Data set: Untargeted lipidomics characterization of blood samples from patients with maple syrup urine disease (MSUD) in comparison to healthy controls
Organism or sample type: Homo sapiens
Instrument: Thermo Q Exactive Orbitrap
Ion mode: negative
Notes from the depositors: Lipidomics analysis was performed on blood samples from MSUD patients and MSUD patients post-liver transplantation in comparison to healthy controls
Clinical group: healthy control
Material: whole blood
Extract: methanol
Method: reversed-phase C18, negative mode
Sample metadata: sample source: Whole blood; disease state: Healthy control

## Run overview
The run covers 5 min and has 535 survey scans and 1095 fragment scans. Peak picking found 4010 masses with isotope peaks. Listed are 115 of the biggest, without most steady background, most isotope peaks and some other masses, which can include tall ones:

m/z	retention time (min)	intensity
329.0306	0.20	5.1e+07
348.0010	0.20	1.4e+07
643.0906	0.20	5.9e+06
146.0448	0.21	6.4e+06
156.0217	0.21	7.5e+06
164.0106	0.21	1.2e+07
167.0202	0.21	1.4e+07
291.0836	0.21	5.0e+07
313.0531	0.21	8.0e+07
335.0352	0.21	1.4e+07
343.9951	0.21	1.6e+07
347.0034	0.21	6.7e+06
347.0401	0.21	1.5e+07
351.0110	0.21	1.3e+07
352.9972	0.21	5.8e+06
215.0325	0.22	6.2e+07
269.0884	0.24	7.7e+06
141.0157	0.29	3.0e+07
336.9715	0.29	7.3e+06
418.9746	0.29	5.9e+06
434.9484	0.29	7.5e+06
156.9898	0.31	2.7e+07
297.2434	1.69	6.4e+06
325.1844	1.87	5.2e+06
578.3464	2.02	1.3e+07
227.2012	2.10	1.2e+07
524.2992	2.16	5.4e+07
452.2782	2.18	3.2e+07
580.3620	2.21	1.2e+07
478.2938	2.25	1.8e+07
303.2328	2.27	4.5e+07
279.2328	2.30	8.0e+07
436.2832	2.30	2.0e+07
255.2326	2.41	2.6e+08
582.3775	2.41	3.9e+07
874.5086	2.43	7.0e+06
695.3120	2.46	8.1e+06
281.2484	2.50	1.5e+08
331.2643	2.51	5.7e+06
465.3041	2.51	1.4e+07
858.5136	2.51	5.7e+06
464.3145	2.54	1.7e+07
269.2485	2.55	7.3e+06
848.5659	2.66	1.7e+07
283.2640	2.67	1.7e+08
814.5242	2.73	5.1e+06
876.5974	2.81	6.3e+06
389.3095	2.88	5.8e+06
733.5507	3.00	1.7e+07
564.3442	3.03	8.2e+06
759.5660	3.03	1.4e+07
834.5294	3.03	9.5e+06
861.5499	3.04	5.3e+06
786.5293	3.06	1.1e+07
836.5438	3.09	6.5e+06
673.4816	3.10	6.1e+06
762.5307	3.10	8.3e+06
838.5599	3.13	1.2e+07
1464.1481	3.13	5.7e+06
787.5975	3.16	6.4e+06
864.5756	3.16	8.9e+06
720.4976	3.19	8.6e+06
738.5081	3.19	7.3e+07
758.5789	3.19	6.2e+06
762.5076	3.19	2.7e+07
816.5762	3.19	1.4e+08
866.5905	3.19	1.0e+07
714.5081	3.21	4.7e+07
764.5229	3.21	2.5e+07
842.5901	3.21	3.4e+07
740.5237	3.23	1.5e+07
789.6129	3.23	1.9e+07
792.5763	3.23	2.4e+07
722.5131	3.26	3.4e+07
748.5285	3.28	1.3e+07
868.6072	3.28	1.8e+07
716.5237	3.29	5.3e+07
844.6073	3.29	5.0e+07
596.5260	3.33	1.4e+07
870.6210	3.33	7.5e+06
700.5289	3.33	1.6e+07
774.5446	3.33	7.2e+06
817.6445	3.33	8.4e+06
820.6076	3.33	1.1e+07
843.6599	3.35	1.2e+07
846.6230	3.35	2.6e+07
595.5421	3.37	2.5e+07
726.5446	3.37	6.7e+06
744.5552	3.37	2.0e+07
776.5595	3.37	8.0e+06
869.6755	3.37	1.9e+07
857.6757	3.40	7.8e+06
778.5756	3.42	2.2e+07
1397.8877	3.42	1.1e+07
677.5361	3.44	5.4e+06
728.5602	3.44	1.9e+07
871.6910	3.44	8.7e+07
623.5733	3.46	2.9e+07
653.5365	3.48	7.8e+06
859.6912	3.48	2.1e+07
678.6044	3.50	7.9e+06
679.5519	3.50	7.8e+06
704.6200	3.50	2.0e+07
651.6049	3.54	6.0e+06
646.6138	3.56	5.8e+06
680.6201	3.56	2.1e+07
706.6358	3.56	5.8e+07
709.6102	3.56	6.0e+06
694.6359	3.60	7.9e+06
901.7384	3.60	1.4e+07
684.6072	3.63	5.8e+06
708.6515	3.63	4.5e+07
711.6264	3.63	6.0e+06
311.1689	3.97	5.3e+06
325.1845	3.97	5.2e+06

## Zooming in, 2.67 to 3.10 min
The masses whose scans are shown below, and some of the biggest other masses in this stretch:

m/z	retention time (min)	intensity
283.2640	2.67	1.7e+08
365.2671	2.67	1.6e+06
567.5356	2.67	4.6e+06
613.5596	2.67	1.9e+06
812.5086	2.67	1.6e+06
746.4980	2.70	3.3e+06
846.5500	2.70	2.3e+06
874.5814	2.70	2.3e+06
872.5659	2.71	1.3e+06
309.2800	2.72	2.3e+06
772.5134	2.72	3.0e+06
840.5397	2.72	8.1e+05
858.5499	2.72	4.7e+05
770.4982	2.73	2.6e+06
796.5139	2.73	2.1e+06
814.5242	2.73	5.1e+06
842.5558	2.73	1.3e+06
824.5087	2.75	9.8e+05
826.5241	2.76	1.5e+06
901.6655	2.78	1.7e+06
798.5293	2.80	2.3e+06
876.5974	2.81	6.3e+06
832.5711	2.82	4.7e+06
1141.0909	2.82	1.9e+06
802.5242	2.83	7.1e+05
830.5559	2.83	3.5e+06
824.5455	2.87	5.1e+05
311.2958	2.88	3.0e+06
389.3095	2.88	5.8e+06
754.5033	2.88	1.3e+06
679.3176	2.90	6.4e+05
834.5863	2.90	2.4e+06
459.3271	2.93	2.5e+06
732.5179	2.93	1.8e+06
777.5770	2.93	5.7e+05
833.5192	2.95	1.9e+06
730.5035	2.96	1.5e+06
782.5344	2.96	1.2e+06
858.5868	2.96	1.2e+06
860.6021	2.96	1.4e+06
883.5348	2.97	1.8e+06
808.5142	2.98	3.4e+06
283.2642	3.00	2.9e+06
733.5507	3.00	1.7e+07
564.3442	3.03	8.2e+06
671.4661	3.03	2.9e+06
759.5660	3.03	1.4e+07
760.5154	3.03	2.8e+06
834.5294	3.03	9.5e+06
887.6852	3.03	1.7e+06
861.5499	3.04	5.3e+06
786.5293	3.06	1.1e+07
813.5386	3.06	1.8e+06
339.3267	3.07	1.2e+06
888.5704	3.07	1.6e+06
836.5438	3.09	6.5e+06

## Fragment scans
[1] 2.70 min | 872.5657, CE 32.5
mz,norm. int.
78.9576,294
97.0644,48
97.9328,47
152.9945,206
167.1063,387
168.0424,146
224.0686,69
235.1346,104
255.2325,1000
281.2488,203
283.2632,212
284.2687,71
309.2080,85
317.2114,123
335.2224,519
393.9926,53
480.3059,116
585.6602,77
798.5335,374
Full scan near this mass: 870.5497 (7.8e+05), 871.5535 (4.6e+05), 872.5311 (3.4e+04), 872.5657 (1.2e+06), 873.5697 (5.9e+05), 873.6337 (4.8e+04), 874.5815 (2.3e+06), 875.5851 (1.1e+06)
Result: Probably PC 36:4;O2, C44H80NO10P, as [M+CH3COO]-.
Assigned peaks:
  152.9945: C3H6O5P-
  167.1063: C10H15O2-
  168.0424: C4H11NO4P-
  224.0686: C7H15NO5P-
  255.2325: C16H31O2-
  283.2632: C18H35O2-
  317.2114: C20H29O3-
  335.2224: C20H31O4-

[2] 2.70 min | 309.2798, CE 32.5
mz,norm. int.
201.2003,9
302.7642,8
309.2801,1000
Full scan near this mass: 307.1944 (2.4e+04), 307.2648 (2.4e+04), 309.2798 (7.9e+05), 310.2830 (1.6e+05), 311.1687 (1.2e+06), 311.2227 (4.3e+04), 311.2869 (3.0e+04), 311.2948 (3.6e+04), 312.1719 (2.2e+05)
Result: Best ion formula, uncertain: C20H37O2-. This scan alone may not settle the call.

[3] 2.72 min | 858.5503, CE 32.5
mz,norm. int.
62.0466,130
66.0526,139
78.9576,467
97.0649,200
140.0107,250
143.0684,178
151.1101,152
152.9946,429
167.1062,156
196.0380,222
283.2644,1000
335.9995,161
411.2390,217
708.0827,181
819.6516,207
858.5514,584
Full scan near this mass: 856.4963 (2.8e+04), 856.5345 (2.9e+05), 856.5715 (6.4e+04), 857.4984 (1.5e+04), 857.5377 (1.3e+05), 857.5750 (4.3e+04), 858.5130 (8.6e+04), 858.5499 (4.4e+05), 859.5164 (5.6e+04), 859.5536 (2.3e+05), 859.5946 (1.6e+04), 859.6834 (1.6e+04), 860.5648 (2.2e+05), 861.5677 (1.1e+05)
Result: Comes out with scan 1, and together they fit one molecule, C44H80NO10P, as [M+CH3COO]- there and [M+HCOO]- here. So this ion is probably C45H81NO12P-.

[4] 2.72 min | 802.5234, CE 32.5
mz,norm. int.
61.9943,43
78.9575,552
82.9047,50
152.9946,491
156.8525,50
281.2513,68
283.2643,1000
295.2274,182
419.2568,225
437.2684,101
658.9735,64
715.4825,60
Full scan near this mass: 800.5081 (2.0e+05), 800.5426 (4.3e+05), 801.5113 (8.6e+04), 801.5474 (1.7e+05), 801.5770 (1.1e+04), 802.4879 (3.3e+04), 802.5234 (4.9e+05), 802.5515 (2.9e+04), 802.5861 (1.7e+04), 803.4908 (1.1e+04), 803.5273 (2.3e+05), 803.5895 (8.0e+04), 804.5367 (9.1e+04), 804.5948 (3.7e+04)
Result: Likely formula C42H78NO11P ([M-H]-, ion C42H77NO11P-). Class: Glycerophospholipids.
Assigned peaks:
  152.9946: C3H6O5P-
  283.2643: C18H35O2-
  295.2274: C18H31O3-
  419.2568: C28H35O3-
  437.2684: C28H37O4-

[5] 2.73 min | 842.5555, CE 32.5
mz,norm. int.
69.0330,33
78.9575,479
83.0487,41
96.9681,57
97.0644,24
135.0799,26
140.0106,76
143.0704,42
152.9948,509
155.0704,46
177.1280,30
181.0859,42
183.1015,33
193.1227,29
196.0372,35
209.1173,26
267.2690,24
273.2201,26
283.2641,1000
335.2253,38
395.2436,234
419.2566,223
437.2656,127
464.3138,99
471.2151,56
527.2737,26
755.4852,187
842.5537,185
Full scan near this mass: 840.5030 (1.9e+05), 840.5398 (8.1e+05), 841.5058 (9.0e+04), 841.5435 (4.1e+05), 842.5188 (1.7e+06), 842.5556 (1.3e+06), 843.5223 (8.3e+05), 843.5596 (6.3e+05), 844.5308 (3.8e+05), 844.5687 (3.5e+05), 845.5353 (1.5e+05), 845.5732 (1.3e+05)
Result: Best ion formula, uncertain: C45H81NO11P-. This ion alone may not settle the call. The spectrum may be mixed.
Assigned peaks:
  140.0106: C2H7NO4P-
  143.0704: C7H11O3-
  152.9948: C3H6O5P-
  155.0704: C8H11O3-
  181.0859: C10H13O3-
  283.2641: C18H35O2-
  395.2436: C22H35O6-
  437.2656: C21H42O7P-
  464.3138: C23H47NO6P-
  471.2151: C23H36O8P-
  755.4852: C41H72O10P- loss of C4H9NO
  842.5537: C45H81NO11P- precursor

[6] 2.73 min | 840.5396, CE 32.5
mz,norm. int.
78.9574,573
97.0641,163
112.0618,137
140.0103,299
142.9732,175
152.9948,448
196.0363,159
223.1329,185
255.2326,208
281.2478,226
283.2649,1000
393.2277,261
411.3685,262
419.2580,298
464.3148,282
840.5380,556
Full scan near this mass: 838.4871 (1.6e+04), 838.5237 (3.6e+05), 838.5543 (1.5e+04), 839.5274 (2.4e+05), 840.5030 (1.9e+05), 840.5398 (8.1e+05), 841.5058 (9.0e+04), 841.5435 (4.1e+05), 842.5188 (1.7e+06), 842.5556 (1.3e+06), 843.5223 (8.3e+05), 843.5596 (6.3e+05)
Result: Best ion formula, uncertain: C45H79NO11P-.

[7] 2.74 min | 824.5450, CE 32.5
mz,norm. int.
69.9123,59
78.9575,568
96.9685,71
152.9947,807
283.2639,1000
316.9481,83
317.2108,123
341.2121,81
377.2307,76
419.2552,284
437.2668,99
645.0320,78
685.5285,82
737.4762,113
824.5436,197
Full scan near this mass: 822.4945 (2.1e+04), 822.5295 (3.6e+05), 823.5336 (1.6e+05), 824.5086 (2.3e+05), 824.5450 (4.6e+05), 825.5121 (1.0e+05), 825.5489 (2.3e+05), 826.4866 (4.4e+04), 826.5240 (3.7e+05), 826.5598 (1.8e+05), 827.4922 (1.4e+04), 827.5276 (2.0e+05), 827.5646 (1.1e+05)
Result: [M-H]- of PS 39:4, C45H80NO10P.
Assigned peaks:
  96.9685: H2O4P-
  152.9947: C3H6O5P-
  283.2639: C18H35O2-
  317.2108: C20H29O3-
  341.2121: C22H29O3-
  419.2552: C21H40O6P-
  437.2668: C21H42O7P-
  737.4762: C44H68NO6P-•
  824.5436: C45H79NO10P- precursor

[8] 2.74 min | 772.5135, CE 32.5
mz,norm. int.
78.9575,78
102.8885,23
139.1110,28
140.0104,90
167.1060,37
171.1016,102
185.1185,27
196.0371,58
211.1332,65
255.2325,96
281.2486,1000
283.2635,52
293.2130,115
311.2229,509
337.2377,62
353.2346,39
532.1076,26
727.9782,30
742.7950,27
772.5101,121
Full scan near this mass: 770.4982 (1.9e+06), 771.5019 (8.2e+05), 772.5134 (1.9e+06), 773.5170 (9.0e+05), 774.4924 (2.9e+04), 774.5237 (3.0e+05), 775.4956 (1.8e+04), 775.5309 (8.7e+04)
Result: [M-H]- of PE 36:3;O2, C41H76NO10P.
Assigned peaks:
  140.0104: C2H7NO4P-
  171.1016: C9H15O3-
  196.0371: C5H11NO5P-
  211.1332: C12H19O3-
  255.2325: C16H31O2-
  281.2486: C18H33O2-
  283.2635: C18H35O2-
  293.2130: C21H27N-•
  337.2377: C20H33O4-
  772.5101: C41H75NO10P- precursor

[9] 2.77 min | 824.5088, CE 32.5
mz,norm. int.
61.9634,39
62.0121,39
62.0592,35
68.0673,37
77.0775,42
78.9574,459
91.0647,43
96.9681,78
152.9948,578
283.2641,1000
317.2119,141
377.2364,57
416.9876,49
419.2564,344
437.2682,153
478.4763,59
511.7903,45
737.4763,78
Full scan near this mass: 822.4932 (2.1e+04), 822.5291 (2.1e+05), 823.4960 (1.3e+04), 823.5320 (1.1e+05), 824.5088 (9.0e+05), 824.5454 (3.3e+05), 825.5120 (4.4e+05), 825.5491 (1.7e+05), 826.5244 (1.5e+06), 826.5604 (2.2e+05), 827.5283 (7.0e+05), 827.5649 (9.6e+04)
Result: The ion is C44H75NO11P-.
Assigned peaks:
  152.9948: C3H6O5P-
  283.2641: C18H35O2-
  317.2119: C20H29O3-
  419.2564: C21H40O6P-
  437.2682: C28H37O4-

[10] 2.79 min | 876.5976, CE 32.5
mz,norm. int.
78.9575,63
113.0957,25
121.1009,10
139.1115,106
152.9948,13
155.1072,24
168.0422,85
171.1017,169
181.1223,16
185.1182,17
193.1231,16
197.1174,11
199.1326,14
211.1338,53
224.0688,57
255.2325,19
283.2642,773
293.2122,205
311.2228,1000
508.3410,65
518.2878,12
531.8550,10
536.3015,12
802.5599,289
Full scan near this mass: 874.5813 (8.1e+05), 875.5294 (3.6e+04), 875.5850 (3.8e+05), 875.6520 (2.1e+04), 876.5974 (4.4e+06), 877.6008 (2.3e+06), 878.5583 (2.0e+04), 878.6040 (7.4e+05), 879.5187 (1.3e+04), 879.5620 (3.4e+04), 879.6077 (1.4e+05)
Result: Likely formula C44H84NO10P ([M+CH3COO]-, ion C46H87NO12P-).
Assigned peaks:
  139.1115: C9H15O-
  168.0422: C4H11NO4P-
  171.1017: C9H15O3-
  211.1338: C12H19O3-
  224.0688: C7H15NO5P-
  283.2642: C18H35O2-
  293.2122: C18H29O3-
  802.5599: C43H81NO10P- loss of C3H6O2

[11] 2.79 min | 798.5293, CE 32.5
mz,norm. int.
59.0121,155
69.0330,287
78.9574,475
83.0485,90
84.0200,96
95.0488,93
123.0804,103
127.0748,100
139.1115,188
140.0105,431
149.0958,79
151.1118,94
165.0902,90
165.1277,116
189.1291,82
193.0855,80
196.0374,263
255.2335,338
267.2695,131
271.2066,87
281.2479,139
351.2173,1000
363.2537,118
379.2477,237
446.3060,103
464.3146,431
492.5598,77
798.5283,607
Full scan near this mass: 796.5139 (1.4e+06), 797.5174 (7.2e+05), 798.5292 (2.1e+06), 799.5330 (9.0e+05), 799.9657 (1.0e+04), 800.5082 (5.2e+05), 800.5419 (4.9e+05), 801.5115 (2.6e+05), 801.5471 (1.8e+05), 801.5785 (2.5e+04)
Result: The ion is C43H77NO10P-.
Assigned peaks:
  123.0804: C8H11O-
  139.1115: C9H15O-
  140.0105: C2H7NO4P-
  149.0958: C10H13O-
  151.1118: C10H15O-
  165.1277: C11H17O-
  193.0855: C11H13O3-
  196.0374: C5H11NO5P-
  271.2066: C19H27O-
  281.2479: C18H33O2-
  351.2173: C20H31O5-
  363.2537: C22H35O4-
  379.2477: C22H35O5-
  798.5283: C43H77NO10P- precursor

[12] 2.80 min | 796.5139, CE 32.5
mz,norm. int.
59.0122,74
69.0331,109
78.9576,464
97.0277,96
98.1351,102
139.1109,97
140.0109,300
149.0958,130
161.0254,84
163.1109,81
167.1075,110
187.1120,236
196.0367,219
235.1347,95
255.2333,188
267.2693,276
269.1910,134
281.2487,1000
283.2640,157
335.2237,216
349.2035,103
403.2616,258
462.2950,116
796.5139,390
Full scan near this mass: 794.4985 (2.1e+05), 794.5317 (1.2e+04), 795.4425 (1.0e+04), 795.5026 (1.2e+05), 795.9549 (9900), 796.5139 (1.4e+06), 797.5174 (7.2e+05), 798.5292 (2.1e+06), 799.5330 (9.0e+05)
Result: Tentatively the lipid PE 38:5;O2 (C43H76NO10P, [M-H]-).
Assigned peaks:
  140.0109: C2H7NO4P-
  149.0958: C10H13O-
  167.1075: C10H15O2-
  187.1120: C13H15O-
  196.0367: C5H11NO5P-
  267.2693: C18H35O-
  269.1910: C19H25O-
  281.2487: C18H33O2-
  283.2640: C18H35O2-
  335.2237: C23H29NO-•
  349.2035: C23H27NO2-•
  403.2616: C21H40O5P-
  796.5139: C43H75NO10P- precursor

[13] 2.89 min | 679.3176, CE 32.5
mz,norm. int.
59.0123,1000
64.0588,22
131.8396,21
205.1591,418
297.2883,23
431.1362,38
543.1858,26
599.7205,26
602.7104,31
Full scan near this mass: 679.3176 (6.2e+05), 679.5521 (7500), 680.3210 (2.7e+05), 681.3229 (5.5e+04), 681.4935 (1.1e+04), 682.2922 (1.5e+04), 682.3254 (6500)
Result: Formula only (level 4): C31H43F3N8O6, [M-H]-.
Assigned peaks:
  205.1591: C14H21O-

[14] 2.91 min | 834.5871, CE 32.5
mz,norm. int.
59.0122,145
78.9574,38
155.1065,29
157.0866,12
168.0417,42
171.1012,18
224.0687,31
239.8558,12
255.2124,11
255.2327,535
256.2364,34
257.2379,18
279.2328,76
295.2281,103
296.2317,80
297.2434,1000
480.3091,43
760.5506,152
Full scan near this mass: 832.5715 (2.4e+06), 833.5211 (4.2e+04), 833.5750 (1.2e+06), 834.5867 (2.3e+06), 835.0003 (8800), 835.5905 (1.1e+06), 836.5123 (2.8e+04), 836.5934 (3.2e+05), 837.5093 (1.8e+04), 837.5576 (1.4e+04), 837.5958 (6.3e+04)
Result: Likely formula C42H82NO9P ([M+CH3COO]-, ion C44H85NO11P-).
Assigned peaks:
  168.0417: C4H11NO4P-
  255.2327: C16H31O2-
  279.2328: C18H31O2-
  297.2434: C18H33O3-
  480.3091: C23H47NO7P-

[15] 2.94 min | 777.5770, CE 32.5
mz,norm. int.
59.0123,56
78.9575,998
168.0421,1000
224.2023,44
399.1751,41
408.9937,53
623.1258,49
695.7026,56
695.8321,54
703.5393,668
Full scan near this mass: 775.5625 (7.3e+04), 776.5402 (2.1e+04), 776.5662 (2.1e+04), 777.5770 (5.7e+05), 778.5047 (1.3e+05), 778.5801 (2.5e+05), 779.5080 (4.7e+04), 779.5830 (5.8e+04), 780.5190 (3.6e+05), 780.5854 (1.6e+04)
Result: Likely formula C39H79N2O7P ([M+CH3COO]-, ion C41H82N2O9P-). Class: Sphingolipids.
Assigned peaks:
  168.0421: C4H11NO4P-
  703.5393: C38H76N2O7P- loss of C3H6O2

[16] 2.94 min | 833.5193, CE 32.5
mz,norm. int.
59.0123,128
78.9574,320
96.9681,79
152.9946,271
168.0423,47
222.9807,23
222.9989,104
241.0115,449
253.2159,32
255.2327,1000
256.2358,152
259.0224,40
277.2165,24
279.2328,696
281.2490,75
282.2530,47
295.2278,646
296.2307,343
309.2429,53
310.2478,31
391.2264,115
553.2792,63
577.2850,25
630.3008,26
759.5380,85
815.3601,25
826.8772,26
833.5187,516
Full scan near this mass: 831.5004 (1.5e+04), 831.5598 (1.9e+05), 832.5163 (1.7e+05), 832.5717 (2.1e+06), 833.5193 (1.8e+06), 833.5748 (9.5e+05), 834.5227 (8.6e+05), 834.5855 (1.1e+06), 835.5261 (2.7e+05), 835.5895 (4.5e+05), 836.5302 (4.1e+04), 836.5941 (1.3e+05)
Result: phosphatidylinositol; PI 16:0_18:2; C43H79O13P; [M-H]-. Chain lengths come from the fragments; sn-positions and double-bond positions are open.
Assigned peaks:
  152.9946: C3H6O5P-
  241.0115: C6H10O8P-
  255.2327: C16H31O2-
  279.2328: C18H31O2-
  295.2278: C18H31O3-
  309.2429: C19H33O3-
  391.2264: C26H31O3-
  833.5187: C43H78O13P- precursor

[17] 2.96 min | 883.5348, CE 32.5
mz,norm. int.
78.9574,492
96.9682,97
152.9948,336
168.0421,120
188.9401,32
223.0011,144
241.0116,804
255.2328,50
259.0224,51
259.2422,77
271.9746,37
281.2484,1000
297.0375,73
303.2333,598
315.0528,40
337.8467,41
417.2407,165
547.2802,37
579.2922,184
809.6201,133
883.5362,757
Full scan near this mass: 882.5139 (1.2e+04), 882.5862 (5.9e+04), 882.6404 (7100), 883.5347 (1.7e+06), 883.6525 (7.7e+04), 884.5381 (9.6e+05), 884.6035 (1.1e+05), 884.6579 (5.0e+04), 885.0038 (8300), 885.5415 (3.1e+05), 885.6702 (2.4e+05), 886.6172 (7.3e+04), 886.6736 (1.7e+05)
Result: Fragments are those of a phosphatidylinositol. Mass fits PI 18:1_20:4, C47H81O13P, as [M-H]-.
Assigned peaks:
  152.9948: C3H6O5P-
  168.0421: C8H8O4-•
  223.0011: C6H8O7P-
  241.0116: C6H10O8P-
  255.2328: C16H31O2-
  259.0224: C6H12O9P-
  259.2422: C19H31-
  281.2484: C18H33O2-
  297.0375: C9H14O9P-
  417.2407: C21H38O6P-
  579.2922: C27H48O11P-
  883.5362: C47H80O13P- precursor

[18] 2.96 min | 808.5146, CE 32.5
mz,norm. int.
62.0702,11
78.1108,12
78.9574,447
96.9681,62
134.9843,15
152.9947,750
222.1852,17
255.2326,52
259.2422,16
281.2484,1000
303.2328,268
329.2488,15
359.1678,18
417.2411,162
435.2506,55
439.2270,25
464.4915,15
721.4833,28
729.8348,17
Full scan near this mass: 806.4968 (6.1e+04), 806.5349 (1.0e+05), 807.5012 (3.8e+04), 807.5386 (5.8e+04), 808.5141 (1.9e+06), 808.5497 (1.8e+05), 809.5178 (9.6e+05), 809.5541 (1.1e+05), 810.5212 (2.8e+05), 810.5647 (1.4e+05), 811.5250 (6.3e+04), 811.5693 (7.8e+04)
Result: Likely formula C44H76NO10P ([M-H]-, ion C44H75NO10P-).
Assigned peaks:
  152.9947: C3H6O5P-
  255.2326: C16H31O2-
  281.2484: C18H33O2-
  303.2328: C20H31O2-
  417.2411: C28H33O3-
  435.2506: C21H40O7P-

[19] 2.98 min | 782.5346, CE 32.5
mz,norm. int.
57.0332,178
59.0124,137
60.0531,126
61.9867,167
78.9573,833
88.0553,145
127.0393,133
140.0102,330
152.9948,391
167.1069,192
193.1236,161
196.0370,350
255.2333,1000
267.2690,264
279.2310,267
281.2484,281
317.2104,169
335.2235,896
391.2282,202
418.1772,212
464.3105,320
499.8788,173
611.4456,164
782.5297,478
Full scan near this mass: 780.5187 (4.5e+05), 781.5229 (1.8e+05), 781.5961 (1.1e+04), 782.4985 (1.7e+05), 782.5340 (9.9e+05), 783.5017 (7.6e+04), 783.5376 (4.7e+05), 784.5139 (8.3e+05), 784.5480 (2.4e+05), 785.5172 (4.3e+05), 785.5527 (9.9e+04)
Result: Best ion formula, uncertain: C43H77NO9P-.
Assigned peaks:
  127.0393: C6H7O3-
  140.0102: C6H4O4-•
  152.9948: C3H6O5P-
  167.1069: C10H15O2-
  193.1236: C12H17O2-
  196.0370: C5H11NO5P-
  267.2690: C18H35O-
  281.2484: C18H33O2-
  317.2104: C20H29O3-
  335.2235: C23H29NO-•
  391.2282: C29H29N-•
  418.1772: C22H29NO5P-
  782.5297: C43H77NO9P- precursor

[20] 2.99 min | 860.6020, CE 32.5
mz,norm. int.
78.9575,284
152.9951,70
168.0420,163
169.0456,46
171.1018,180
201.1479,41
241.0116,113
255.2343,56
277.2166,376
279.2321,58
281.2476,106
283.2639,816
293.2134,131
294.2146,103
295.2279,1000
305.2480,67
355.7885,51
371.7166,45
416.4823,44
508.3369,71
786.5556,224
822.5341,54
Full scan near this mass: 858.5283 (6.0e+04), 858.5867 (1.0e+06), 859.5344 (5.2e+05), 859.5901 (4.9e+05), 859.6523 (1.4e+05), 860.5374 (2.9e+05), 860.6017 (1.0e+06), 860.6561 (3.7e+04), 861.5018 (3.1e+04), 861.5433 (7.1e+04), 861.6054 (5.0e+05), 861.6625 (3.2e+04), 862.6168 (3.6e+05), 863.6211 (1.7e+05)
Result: Likely formula C44H84NO9P ([M+CH3COO]-, ion C46H87NO11P-). Class: Glycerophospholipids.
Assigned peaks:
  152.9951: C3H6O5P-
  168.0420: C4H11NO4P-
  171.1018: C9H15O3-
  241.0116: C6H10O8P-
  277.2166: C18H29O2-
  279.2321: C18H31O2-
  281.2476: C18H33O2-
  283.2639: C18H35O2-
  293.2134: C21H27N-•
  295.2279: C18H31O3-
  305.2480: C20H33O2-

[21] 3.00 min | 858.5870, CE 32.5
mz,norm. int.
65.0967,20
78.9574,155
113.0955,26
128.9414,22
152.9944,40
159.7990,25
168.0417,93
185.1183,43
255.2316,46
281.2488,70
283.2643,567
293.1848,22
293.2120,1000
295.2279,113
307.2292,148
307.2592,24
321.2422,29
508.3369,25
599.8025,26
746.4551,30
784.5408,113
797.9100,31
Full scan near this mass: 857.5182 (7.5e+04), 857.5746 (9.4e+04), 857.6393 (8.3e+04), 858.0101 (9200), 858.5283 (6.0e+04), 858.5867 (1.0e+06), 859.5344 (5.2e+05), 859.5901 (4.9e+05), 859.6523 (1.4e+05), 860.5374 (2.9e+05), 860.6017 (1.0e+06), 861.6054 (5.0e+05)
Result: [M+CH3COO]- of PC 36:3;O, C44H82NO9P.
Assigned peaks:
  168.0417: C4H11NO4P-
  185.1183: C10H17O3-
  255.2316: C16H31O2-
  283.2643: C18H35O2-
  293.2120: C18H29O3-
  307.2292: C22H29N-•

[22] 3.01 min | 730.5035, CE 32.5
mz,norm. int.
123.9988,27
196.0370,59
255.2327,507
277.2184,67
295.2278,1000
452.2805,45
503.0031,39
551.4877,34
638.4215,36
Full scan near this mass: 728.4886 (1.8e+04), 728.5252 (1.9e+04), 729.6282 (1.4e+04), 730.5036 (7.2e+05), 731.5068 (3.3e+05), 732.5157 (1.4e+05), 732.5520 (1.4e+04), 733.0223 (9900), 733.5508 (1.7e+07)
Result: [M-H]- of PE 34:2;O, C39H74NO9P.
Assigned peaks:
  196.0370: C5H11NO5P-
  255.2327: C16H31O2-
  295.2278: C18H31O3-

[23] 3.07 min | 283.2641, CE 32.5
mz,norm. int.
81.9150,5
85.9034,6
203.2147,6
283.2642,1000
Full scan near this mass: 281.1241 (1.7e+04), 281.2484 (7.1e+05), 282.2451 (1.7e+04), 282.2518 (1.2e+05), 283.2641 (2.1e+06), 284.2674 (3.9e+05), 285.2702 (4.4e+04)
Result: Best ion formula, uncertain: C18H35O2-. May be an in-source fragment.

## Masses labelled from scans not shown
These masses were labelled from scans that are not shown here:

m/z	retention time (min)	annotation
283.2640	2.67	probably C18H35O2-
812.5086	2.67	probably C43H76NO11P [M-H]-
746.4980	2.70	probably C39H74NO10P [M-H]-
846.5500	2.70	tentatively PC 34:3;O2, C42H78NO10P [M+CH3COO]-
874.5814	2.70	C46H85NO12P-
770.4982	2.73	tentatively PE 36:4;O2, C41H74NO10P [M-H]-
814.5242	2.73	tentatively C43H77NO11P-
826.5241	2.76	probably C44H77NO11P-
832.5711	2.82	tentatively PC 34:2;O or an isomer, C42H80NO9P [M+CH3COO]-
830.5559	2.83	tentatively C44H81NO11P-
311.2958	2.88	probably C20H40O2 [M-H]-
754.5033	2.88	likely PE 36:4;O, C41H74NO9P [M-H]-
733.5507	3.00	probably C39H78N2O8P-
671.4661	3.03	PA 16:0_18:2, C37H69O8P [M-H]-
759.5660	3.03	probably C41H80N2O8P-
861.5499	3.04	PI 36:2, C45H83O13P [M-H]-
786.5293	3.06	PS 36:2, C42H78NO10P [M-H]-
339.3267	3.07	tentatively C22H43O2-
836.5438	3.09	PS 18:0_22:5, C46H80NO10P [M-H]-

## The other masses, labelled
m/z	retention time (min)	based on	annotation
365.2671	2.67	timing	probably [M-H+CH3COONa]- of the molecule that gives 283.2640 (C18H36O2)
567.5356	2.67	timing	probably [2M-H]- of the molecule that gives 283.2640 (C18H36O2)
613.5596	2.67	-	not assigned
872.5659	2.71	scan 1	likely PC 36:4;O2, C44H80NO10P [M+CH3COO]-
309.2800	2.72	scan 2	tentatively C20H37O2-
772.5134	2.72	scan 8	PE 36:3;O2, C41H76NO10P [M-H]-
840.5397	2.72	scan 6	tentatively C45H79NO11P-
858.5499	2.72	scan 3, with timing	probably [M+HCOO]- of the molecule that gives 872.5659 (likely PC 36:4;O2)
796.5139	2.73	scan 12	tentatively PE 38:5;O2, C43H76NO10P [M-H]-
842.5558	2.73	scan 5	tentatively C45H81NO11P- (the spectrum may be mixed)
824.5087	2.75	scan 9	C44H75NO11P-
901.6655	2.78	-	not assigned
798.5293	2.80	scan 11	C43H77NO10P-
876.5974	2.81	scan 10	probably C44H84NO10P [M+CH3COO]-
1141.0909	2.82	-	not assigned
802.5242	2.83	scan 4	probably C42H78NO11P [M-H]-
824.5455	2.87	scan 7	PS 39:4, C45H80NO10P [M-H]-
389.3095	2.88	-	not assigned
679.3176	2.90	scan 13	probably C31H43F3N8O6 [M-H]-
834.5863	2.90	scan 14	probably C42H82NO9P [M+CH3COO]-
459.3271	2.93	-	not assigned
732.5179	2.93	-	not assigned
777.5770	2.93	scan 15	probably C39H79N2O7P [M+CH3COO]-
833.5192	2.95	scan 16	PI 16:0_18:2, C43H79O13P [M-H]-
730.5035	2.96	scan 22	PE 34:2;O, C39H74NO9P [M-H]-
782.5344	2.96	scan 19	tentatively C43H77NO9P-
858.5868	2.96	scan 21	PC 36:3;O, C44H82NO9P [M+CH3COO]-
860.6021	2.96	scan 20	probably C44H84NO9P [M+CH3COO]-
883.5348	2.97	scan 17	PI 18:1_20:4, C47H81O13P [M-H]-
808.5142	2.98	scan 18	probably C44H76NO10P [M-H]-
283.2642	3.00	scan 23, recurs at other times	tentatively C18H35O2- (perhaps background, or a peak's tail)
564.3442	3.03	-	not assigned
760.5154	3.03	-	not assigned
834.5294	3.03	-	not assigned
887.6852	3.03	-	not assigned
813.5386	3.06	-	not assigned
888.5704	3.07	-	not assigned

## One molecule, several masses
- At 2.67 min, 3 masses probably come from one molecule, C18H36O2: 283.2640 [M-H]-, 365.2671 [M-H+CH3COONa]- and 567.5356 [2M-H]-.
- At 2.71 min, 2 masses probably come from one molecule, likely PC 36:4;O2 (C44H80NO10P): 872.5659 [M+CH3COO]- and 858.5499 [M+HCOO]-.